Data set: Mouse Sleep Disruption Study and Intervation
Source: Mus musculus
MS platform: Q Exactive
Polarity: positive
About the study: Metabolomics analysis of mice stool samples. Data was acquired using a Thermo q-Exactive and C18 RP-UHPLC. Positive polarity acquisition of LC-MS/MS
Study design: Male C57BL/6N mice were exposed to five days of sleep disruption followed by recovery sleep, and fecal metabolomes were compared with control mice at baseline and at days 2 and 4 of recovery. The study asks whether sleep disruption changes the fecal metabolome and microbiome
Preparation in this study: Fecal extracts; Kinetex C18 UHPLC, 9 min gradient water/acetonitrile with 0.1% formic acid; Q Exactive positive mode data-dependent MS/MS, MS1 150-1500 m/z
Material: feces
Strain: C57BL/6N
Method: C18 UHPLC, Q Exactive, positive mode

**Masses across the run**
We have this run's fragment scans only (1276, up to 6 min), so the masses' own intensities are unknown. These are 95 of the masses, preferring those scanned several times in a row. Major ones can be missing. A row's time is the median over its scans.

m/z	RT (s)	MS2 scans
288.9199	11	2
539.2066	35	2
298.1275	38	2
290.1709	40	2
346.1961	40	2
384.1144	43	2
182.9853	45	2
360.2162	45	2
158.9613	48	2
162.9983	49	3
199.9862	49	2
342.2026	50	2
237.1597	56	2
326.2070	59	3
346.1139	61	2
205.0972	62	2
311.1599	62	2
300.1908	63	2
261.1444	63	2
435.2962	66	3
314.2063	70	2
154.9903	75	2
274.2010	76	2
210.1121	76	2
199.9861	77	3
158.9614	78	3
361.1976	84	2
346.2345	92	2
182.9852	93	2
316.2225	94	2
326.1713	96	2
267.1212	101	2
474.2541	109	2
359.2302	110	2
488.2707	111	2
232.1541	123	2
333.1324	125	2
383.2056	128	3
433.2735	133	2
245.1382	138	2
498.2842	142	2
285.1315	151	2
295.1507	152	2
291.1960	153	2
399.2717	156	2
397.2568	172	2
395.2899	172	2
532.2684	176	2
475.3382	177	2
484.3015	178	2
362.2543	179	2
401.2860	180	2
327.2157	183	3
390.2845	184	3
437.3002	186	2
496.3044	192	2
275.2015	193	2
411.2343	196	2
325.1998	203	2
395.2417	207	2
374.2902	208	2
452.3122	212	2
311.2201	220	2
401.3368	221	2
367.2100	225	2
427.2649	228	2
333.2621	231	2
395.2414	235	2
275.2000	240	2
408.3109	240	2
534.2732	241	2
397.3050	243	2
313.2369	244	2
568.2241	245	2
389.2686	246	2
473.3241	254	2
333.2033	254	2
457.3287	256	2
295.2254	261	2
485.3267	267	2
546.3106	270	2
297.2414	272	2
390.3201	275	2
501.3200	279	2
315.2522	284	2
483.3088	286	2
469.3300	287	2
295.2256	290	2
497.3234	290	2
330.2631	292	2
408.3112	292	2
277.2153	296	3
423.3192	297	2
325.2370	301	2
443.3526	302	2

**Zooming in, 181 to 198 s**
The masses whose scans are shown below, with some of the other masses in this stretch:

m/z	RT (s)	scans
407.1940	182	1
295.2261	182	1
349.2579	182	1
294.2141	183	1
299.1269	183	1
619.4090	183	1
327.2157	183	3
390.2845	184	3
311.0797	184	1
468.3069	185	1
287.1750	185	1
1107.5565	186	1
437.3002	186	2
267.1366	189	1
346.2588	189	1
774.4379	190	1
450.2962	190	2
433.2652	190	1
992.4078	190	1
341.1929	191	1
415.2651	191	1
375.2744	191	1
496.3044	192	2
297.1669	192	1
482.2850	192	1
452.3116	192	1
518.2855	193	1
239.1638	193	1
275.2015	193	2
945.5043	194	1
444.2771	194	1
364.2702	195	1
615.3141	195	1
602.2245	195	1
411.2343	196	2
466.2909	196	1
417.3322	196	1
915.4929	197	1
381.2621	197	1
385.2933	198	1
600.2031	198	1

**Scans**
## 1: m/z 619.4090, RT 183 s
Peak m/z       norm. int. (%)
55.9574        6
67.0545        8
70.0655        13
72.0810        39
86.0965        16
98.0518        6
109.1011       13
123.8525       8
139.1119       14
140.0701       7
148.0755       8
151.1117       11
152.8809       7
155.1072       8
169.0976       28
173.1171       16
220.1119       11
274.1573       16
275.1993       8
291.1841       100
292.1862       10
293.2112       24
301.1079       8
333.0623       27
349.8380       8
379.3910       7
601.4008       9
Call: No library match. Candidate ion formulas, none certain: C38H55N2O5+, score 0.10. Fragments with one fitting formula: 109.1011 C8H13+, 86.0965 C5H12N+, 72.0810 C4H10N+, 70.0655 C4H8N+, 67.0545 C5H7+. Often a marker: 86.0965 (leucine or isoleucine immonium); isomers are possible.

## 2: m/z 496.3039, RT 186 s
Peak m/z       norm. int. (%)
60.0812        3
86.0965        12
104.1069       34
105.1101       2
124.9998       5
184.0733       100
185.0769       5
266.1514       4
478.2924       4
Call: [M+H]+ of PC 15:0, C23H46NO8P. Confidence 0.94.
Peak formulas, by exact mass: m/z 86.0965 C5H12N+; m/z 104.1069 C5H14NO+; m/z 124.9998 C2H6O4P+; m/z 184.0733 C5H15NO4P+

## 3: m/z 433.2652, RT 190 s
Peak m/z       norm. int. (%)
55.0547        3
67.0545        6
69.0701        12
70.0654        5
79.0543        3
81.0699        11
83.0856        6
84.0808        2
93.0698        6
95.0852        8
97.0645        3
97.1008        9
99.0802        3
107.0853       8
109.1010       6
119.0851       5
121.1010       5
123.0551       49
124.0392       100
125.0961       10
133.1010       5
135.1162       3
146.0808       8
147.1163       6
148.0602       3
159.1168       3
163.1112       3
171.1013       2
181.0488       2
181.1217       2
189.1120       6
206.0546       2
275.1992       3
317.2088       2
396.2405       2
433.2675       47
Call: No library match. No formula scored well. Fragments with one fitting formula: 146.0808 C6H12NO3+, 133.1010 C10H13+, 109.1010 C8H13+, 97.1008 C7H13+, 93.0698 C7H9+, 83.0856 C6H11+, 81.0699 C6H9+, 69.0701 C5H9+, 67.0545 C5H7+.

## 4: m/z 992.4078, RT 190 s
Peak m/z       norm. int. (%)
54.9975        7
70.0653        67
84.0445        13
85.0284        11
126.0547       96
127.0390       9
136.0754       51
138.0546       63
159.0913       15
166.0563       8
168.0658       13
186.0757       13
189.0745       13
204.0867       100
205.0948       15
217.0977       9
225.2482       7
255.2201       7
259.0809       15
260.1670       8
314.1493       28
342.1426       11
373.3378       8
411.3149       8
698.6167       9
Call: Tentative composition C38H66N5O25+. Confidence 0.62.
Peak formulas, by exact mass: m/z 70.0653 C4H8N+; m/z 84.0445 C4H6NO+; m/z 85.0284 C4H5O2+; m/z 126.0547 C6H8NO2+; m/z 127.0390 C6H7O3+; m/z 136.0754 C8H10NO+; m/z 138.0546 C7H8NO2+; m/z 159.0913 C10H11N2+; m/z 168.0658 C8H10NO3+; m/z 217.0977 C12H13N2O2+; m/z 314.1493 C17H20N3O3+

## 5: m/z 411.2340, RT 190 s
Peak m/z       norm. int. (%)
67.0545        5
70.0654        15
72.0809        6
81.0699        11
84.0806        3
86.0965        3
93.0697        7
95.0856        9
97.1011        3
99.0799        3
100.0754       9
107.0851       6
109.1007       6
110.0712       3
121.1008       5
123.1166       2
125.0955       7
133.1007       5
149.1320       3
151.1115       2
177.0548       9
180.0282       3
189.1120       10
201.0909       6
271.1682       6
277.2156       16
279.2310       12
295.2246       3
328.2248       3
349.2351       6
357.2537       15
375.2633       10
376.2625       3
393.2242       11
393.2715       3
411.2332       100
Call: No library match. No formula scored well. Neutral losses: H2O to 393.2242. Fragments with one fitting formula: 97.1011 C7H13+, 95.0856 C7H11+, 93.0697 C7H9+, 86.0965 C5H12N+, 84.0806 C5H10N+, 81.0699 C6H9+, 72.0809 C4H10N+, 70.0654 C4H8N+, 67.0545 C5H7+. Often a marker: 86.0965 (leucine or isoleucine immonium), 84.0806 (lysine or pipecolate immonium), 70.0654 (proline immonium); isomers are possible.

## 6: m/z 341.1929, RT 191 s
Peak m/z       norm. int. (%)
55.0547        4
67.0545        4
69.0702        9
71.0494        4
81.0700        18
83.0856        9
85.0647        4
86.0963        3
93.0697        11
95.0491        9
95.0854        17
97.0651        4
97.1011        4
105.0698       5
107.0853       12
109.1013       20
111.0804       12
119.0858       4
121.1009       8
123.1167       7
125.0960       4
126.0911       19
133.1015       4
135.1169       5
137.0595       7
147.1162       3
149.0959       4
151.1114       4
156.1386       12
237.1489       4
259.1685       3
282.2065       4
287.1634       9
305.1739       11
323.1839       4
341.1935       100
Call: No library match. No formula scored well. Neutral losses: H2O to 323.1839, 2 H2O to 305.1739, 3 H2O to 287.1634. Fragments with one fitting formula: 135.1169 C10H15+, 133.1015 C10H13+, 123.1167 C9H15+, 119.0858 C9H11+, 109.1013 C8H13+, 105.0698 C8H9+, 97.1011 C7H13+, 95.0854 C7H11+, 93.0697 C7H9+, 86.0963 C5H12N+, 83.0856 C6H11+, 81.0700 C6H9+, 69.0702 C5H9+, 67.0545 C5H7+, 55.0547 C4H7+. Often a marker: 86.0963 (leucine or isoleucine immonium); isomers are possible.

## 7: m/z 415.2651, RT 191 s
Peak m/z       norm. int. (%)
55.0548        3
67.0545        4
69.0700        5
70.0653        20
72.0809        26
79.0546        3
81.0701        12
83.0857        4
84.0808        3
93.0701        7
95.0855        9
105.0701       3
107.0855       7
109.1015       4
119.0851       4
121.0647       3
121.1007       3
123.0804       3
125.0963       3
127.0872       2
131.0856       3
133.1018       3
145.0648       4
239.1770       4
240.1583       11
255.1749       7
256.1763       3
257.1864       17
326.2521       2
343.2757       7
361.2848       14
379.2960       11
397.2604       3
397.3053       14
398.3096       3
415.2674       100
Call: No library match. No formula scored well. Fragments with one fitting formula: 133.1018 C10H13+, 131.0856 C10H11+, 109.1015 C8H13+, 107.0855 C8H11+, 105.0701 C8H9+, 95.0855 C7H11+, 93.0701 C7H9+, 84.0808 C5H10N+, 83.0857 C6H11+, 81.0701 C6H9+, 79.0546 C6H7+, 72.0809 C4H10N+, 70.0653 C4H8N+, 69.0700 C5H9+, 67.0545 C5H7+, 55.0548 C4H7+. Often a marker: 70.0653 (proline immonium); isomers are possible.

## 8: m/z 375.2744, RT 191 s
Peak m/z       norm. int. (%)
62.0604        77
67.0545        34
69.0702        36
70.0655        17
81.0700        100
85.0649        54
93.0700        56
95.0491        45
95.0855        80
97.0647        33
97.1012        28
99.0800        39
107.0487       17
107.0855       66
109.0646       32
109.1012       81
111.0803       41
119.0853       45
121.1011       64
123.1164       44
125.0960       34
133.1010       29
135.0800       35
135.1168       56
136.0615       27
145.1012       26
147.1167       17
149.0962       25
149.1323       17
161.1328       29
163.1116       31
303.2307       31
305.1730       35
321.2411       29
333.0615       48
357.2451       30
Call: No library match. No formula scored well. Neutral losses: 3 H2O to 321.2411. Fragments with one fitting formula: 161.1328 C12H17+, 147.1167 C11H15+, 145.1012 C11H13+, 135.1168 C10H15+, 133.1010 C10H13+, 109.1012 C8H13+, 107.0855 C8H11+, 97.1012 C7H13+, 95.0855 C7H11+, 93.0700 C7H9+, 81.0700 C6H9+, 70.0655 C4H8N+, 69.0702 C5H9+, 67.0545 C5H7+, 62.0604 C2H8NO+. Often a marker: 70.0655 (proline immonium); isomers are possible.

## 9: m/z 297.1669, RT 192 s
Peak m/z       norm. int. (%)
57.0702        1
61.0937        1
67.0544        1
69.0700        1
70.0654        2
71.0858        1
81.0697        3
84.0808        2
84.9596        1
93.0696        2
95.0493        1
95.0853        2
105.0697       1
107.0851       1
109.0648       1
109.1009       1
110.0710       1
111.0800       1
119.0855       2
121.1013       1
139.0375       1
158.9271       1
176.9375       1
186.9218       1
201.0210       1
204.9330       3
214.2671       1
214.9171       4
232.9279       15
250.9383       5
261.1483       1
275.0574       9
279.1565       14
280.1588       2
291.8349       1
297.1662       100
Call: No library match. No formula scored well. Neutral losses: H2O to 279.1565. Fragments with one fitting formula: 119.0855 C9H11+, 84.0808 C5H10N+, 81.0697 C6H9+, 71.0858 C5H11+, 70.0654 C4H8N+, 69.0700 C5H9+, 67.0544 C5H7+, 57.0702 C4H9+.

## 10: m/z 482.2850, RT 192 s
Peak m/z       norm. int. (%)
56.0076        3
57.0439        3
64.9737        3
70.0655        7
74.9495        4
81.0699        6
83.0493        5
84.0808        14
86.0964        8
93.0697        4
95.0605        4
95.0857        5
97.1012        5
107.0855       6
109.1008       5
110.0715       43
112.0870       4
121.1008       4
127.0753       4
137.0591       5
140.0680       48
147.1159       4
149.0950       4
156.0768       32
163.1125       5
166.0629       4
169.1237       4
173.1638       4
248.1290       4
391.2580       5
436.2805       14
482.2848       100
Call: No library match. Candidate ion formulas, none certain: C24H40N3O7+, score 0.27. Neutral losses: CH2O2 to 436.2805. Fragments with one fitting formula: 169.1237 C10H17O2+, 107.0855 C8H11+, 97.1012 C7H13+, 95.0857 C7H11+, 95.0605 C5H7N2+, 93.0697 C7H9+, 86.0964 C5H12N+, 84.0808 C5H10N+, 81.0699 C6H9+, 70.0655 C4H8N+, 57.0439 C2H5N2+. Often a marker: 86.0964 (leucine or isoleucine immonium), 84.0808 (lysine or pipecolate immonium); isomers are possible.

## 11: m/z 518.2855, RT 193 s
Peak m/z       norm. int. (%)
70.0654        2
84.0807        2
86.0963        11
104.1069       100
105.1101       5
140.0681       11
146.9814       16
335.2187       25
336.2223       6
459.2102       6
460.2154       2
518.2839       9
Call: Comes out with scan 2, and the two masses fit one molecule, C23H46NO8P, as [M+H]+ there and [M+Na]+ here. That would make the ion C23H46NNaO8P+.
Peak formulas, by exact mass: m/z 86.0963 C5H12N+; m/z 104.1069 C5H14NO+; m/z 140.0681 C5H11NNaO2+; m/z 146.9814 C2H5NaO4P+; m/z 459.2102 C20H37NaO8P+ (C3H9N lost); m/z 518.2839 C23H46NNaO8P+ (precursor)

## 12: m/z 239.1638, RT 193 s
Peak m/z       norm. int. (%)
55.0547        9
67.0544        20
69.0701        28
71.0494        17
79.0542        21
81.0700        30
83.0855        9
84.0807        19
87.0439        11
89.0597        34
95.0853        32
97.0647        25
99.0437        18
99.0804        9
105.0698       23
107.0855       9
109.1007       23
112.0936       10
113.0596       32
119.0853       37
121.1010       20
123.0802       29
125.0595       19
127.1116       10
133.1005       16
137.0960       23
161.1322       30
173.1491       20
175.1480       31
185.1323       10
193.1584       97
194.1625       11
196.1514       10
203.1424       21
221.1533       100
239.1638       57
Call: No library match. No formula scored well. Neutral losses: H2O to 221.1533, 2 H2O to 203.1424, CH2O2 to 193.1584, CH2O2 + H2O to 175.1480. Fragments with one fitting formula: 107.0855 C8H11+, 105.0698 C8H9+, 89.0597 C4H9O2+, 87.0439 C4H7O2+, 83.0855 C6H11+, 81.0700 C6H9+, 79.0542 C6H7+, 69.0701 C5H9+, 67.0544 C5H7+, 55.0547 C4H7+. Often a marker: 89.0597 (polyethylene glycol unit); isomers are possible.

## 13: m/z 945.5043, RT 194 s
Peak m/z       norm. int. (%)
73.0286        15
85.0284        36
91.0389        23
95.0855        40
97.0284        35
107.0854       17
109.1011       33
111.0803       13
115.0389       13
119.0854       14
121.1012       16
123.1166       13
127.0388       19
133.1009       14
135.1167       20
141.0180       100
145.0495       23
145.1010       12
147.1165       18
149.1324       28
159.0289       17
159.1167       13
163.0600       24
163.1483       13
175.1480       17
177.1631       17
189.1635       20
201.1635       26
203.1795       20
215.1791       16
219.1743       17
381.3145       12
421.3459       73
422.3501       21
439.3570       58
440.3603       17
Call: Ion C47H77O19+, likely [M+H]+ of C47H76O19; structure open. Confidence 0.99.
Chance of each structure for C47H76O19 [M+H]+: Kudzusaponin SA2, CC1(C)CC2C3=CCC4C5(C)CCC(OC6OC(C(=O)O)C(O)C(O)C6OC6OC(CO)C(O)C(O)C6O)C(C)(CO)C5CCC4(C)C3(C)CCC2(C)C(OC2OCC(O)C(O)C2O)C1O, p=0.15; other, p=0.85
Peak formulas, by exact mass: m/z 73.0286 C3H5O2+; m/z 85.0284 C4H5O2+; m/z 91.0389 C3H7O3+; m/z 95.0855 C7H11+; m/z 97.0284 C5H5O2+; m/z 107.0854 C8H11+; m/z 109.1011 C8H13+; m/z 111.0803 C7H11O+; m/z 115.0389 C5H7O3+; m/z 119.0854 C9H11+; m/z 123.1166 C9H15+; m/z 127.0388 C6H7O3+; m/z 133.1009 C10H13+; m/z 135.1167 C10H15+; m/z 141.0180 C6H5O4+; m/z 145.0495 C6H9O4+; m/z 145.1010 C11H13+; m/z 147.1165 C11H15+; m/z 149.1324 C11H17+; m/z 159.0289 C6H7O5+; m/z 159.1167 C12H15+; m/z 163.0600 C6H11O5+; m/z 163.1483 C12H19+; m/z 175.1480 C13H19+; m/z 177.1631 C13H21+; m/z 189.1635 C14H21+; m/z 201.1635 C15H21+; m/z 203.1795 C15H23+; m/z 215.1791 C16H23+; m/z 219.1743 C15H23O+; m/z 381.3145 C27H41O+; m/z 421.3459 C30H45O+; m/z 439.3570 C30H47O2+

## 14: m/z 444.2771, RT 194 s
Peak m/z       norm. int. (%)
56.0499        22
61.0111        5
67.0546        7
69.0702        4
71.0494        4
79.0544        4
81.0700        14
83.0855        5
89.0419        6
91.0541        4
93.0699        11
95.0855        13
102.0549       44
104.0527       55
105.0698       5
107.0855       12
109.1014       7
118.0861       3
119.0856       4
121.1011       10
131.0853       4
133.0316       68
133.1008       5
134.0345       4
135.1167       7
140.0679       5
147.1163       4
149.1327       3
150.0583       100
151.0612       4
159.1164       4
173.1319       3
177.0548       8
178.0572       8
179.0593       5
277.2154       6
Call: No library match. Candidate ion formulas, none certain: C23H42NO5S+, score 0.54. If C23H42NO5S+: fragment formulas: 277.2154 C18H29O2+, 177.0548 C10H9O3+, 159.1164 C12H15+, 150.0583 C5H12NO2S+, 147.1163 C11H15+, 135.1167 C10H15+, 133.1008 C10H13+, 133.0316 C5H9O2S+, 109.1014 C8H13+, 107.0855 C8H11+, 105.0698 C8H9+, 104.0527 C4H10NS+, 102.0549 C4H8NO2+, 95.0855 C7H11+, 93.0699 C7H9+, 91.0541 C7H7+, 89.0419 C4H9S+, 83.0855 C6H11+, 81.0700 C6H9+, 79.0544 C6H7+, 71.0494 C4H7O+, 67.0546 C5H7+, 61.0111 C2H5S+, 56.0499 C3H6N+.

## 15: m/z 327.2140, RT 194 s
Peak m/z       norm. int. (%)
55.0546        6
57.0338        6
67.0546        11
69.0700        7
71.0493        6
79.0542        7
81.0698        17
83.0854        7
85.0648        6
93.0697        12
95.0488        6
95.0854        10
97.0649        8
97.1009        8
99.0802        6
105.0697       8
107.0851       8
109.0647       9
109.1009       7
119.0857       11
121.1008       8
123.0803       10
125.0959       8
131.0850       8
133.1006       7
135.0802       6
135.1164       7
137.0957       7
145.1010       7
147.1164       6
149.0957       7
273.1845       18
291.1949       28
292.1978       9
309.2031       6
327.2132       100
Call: Ion C18H31O5+, likely [M+H]+ of C18H30O5; structure open. Confidence 0.80.
Peak formulas, by exact mass: m/z 55.0546 C4H7+; m/z 57.0338 C3H5O+; m/z 67.0546 C5H7+; m/z 69.0700 C5H9+; m/z 71.0493 C4H7O+; m/z 79.0542 C6H7+; m/z 81.0698 C6H9+; m/z 83.0854 C6H11+; m/z 85.0648 C5H9O+; m/z 93.0697 C7H9+; m/z 95.0488 C6H7O+; m/z 95.0854 C7H11+; m/z 97.0649 C6H9O+; m/z 97.1009 C7H13+; m/z 99.0802 C6H11O+; m/z 105.0697 C8H9+; m/z 107.0851 C8H11+; m/z 109.0647 C7H9O+; m/z 109.1009 C8H13+; m/z 119.0857 C9H11+; m/z 123.0803 C8H11O+; m/z 125.0959 C8H13O+; m/z 131.0850 C10H11+; m/z 133.1006 C10H13+; m/z 135.0802 C9H11O+; m/z 135.1164 C10H15+; m/z 137.0957 C9H13O+; m/z 145.1010 C11H13+; m/z 147.1164 C11H15+; m/z 149.0957 C10H13O+; m/z 273.1845 C18H25O2+ (3 H2O lost); m/z 291.1949 C18H27O3+ (2 H2O lost); m/z 309.2031 C18H29O4+ (H2O lost); m/z 327.2132 C18H31O5+ (precursor)

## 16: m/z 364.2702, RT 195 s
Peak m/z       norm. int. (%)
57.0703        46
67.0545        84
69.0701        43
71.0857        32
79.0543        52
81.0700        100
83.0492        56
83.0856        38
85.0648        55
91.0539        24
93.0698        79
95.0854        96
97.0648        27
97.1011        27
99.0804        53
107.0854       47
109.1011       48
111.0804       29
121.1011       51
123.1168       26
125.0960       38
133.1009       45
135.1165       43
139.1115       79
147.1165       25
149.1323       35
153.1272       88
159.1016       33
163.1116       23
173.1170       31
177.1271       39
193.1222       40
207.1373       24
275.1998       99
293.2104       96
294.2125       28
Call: Ion C18H38NO6+, likely [M+NH4]+ of C18H34O6; structure open. Confidence 0.94.
Peak formulas, by exact mass: m/z 57.0703 C4H9+; m/z 67.0545 C5H7+; m/z 69.0701 C5H9+; m/z 71.0857 C5H11+; m/z 79.0543 C6H7+; m/z 81.0700 C6H9+; m/z 83.0492 C5H7O+; m/z 83.0856 C6H11+; m/z 85.0648 C5H9O+; m/z 91.0539 C7H7+; m/z 93.0698 C7H9+; m/z 95.0854 C7H11+; m/z 97.0648 C6H9O+; m/z 97.1011 C7H13+; m/z 99.0804 C6H11O+; m/z 107.0854 C8H11+; m/z 109.1011 C8H13+; m/z 111.0804 C7H11O+; m/z 123.1168 C9H15+; m/z 125.0960 C8H13O+; m/z 133.1009 C10H13+; m/z 135.1165 C10H15+; m/z 139.1115 C9H15O+; m/z 147.1165 C11H15+; m/z 149.1323 C11H17+; m/z 153.1272 C10H17O+; m/z 159.1016 C8H15O3+; m/z 163.1116 C11H15O+; m/z 173.1170 C9H17O3+; m/z 177.1271 C12H17O+; m/z 193.1222 C12H17O2+; m/z 275.1998 C18H27O2+; m/z 293.2104 C18H29O3+

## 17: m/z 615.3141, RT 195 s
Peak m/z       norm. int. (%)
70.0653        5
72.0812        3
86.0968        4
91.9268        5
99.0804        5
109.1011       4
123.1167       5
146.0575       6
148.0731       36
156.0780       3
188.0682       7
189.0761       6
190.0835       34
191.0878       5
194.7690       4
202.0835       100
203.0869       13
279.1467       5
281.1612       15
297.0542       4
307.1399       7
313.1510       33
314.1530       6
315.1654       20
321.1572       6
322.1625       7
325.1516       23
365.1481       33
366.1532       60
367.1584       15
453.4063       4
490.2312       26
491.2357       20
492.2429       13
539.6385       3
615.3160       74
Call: [M+Na]+ of C33H44N4O6; best candidate, uncertain: Urobilinogen, CCC1=C(C)C(Cc2[nH]c(Cc3[nH]c(CC4NC(=O)C(C)=C4CC)c(C)c3CCC(=O)O)c(CCC(=O)O)c2C)NC1=O. Confidence 0.63. Likely class: Tetrapyrroles and derivatives.
Chance of each structure for C33H44N4O6 [M+Na]+: Urobilinogen, CCC1=C(C)C(Cc2[nH]c(Cc3[nH]c(CC4NC(=O)C(C)=C4CC)c(C)c3CCC(=O)O)c(CCC(=O)O)c2C)NC1=O, p=0.63; CCC1=C(C)C(Cc2[nH]c(Cc3[nH]c(CC4NC(=O)C(CC)=C4C)c(C)c3CCC(=O)O)c(CCC(=O)O)c2C)NC1=O, p=0.04; other, p=0.33
Peak formulas, by exact mass: m/z 70.0653 C4H8N+; m/z 99.0804 C6H11O+; m/z 109.1011 C8H13+; m/z 123.1167 C9H15+; m/z 146.0575 C7H9NNaO+; m/z 492.2429 C26H35N3NaO5+; m/z 615.3160 C33H44N4NaO6+ (precursor)

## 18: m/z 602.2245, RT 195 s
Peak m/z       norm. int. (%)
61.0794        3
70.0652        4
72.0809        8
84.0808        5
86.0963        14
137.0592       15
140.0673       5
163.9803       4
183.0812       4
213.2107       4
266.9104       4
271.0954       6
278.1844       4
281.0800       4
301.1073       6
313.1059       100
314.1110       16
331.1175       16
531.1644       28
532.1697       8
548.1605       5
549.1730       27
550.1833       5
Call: Ion C30H36NO12+, likely [M+NH4]+ of C30H32O12; structure open. A better scan would help confirm this. Confidence 0.82.
Peak formulas, by exact mass: m/z 137.0592 C8H9O2+; m/z 271.0954 C16H15O4+; m/z 281.0800 C17H13O4+; m/z 301.1073 C17H17O5+; m/z 313.1059 C18H17O5+; m/z 331.1175 C18H19O6+; m/z 531.1644 C30H27O9+; m/z 549.1730 C30H29O10+ (2 H2O + NH3 lost)

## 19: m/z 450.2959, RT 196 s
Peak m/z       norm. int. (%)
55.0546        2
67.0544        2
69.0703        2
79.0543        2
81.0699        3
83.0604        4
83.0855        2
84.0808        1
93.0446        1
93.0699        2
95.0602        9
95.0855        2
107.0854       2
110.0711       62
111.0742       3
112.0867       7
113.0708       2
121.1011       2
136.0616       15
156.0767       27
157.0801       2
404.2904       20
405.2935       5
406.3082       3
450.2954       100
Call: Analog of FA 18:2 amide of histidine; mass difference +31.9898, +O2. (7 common, 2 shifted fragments) That gives C24H39N3O5 ([M+H]+). Treat the relationship as a lead only.
Peak formulas, by exact mass: m/z 81.0699 C6H9+; m/z 83.0604 C4H7N2+; m/z 93.0446 C5H5N2+; m/z 95.0602 C5H7N2+; m/z 95.0855 C7H11+; m/z 110.0711 C5H8N3+; m/z 112.0867 C5H10N3+; m/z 156.0767 C6H10N3O2+; m/z 404.2904 C23H38N3O3+ (CH2O2 lost); m/z 450.2954 C24H40N3O5+ (precursor)

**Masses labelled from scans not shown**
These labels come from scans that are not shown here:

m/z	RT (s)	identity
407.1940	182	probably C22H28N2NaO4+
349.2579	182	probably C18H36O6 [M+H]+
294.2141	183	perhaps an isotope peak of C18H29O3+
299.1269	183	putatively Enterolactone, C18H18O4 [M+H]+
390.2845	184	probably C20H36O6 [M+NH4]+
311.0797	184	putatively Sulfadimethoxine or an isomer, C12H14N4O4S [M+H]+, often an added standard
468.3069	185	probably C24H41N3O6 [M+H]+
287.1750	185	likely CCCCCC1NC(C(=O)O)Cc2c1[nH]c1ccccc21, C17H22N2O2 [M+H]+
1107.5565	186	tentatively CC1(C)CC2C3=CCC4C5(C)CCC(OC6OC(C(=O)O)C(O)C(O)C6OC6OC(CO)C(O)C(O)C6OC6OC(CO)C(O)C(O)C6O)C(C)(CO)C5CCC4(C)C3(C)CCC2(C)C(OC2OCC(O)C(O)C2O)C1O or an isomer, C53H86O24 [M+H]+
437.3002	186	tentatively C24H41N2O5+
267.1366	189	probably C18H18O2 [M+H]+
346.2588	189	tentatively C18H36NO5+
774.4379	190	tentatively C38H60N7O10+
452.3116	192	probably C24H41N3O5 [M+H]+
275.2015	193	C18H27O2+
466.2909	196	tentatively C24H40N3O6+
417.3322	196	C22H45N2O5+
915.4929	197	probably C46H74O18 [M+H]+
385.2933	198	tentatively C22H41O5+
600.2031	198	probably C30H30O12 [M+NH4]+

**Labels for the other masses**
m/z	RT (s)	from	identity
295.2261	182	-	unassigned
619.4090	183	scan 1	unassigned
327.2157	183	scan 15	probably C18H30O5 [M+H]+
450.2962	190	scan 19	probably C24H39N3O5 [M+H]+
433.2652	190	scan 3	unassigned
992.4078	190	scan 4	tentatively C38H66N5O25+
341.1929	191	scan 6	unassigned
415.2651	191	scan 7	unassigned
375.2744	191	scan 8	unassigned
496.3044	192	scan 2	PC 15:0, C23H46NO8P [M+H]+
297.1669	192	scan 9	unassigned
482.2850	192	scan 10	unassigned
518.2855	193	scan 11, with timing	probably [M+Na]+ of the molecule that gives 496.3044 (PC 15:0)
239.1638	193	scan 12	unassigned
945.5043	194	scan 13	probably C47H76O19 [M+H]+
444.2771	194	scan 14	unassigned
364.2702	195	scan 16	probably C18H34O6 [M+NH4]+
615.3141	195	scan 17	tentatively Urobilinogen, C33H44N4O6 [M+Na]+
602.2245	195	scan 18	probably C30H32O12 [M+NH4]+
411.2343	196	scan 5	unassigned
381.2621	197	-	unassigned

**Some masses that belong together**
- At 192 s, 2 masses probably come from one molecule, PC 15:0 (C23H46NO8P): 496.3044 [M+H]+ and 518.2855 [M+Na]+.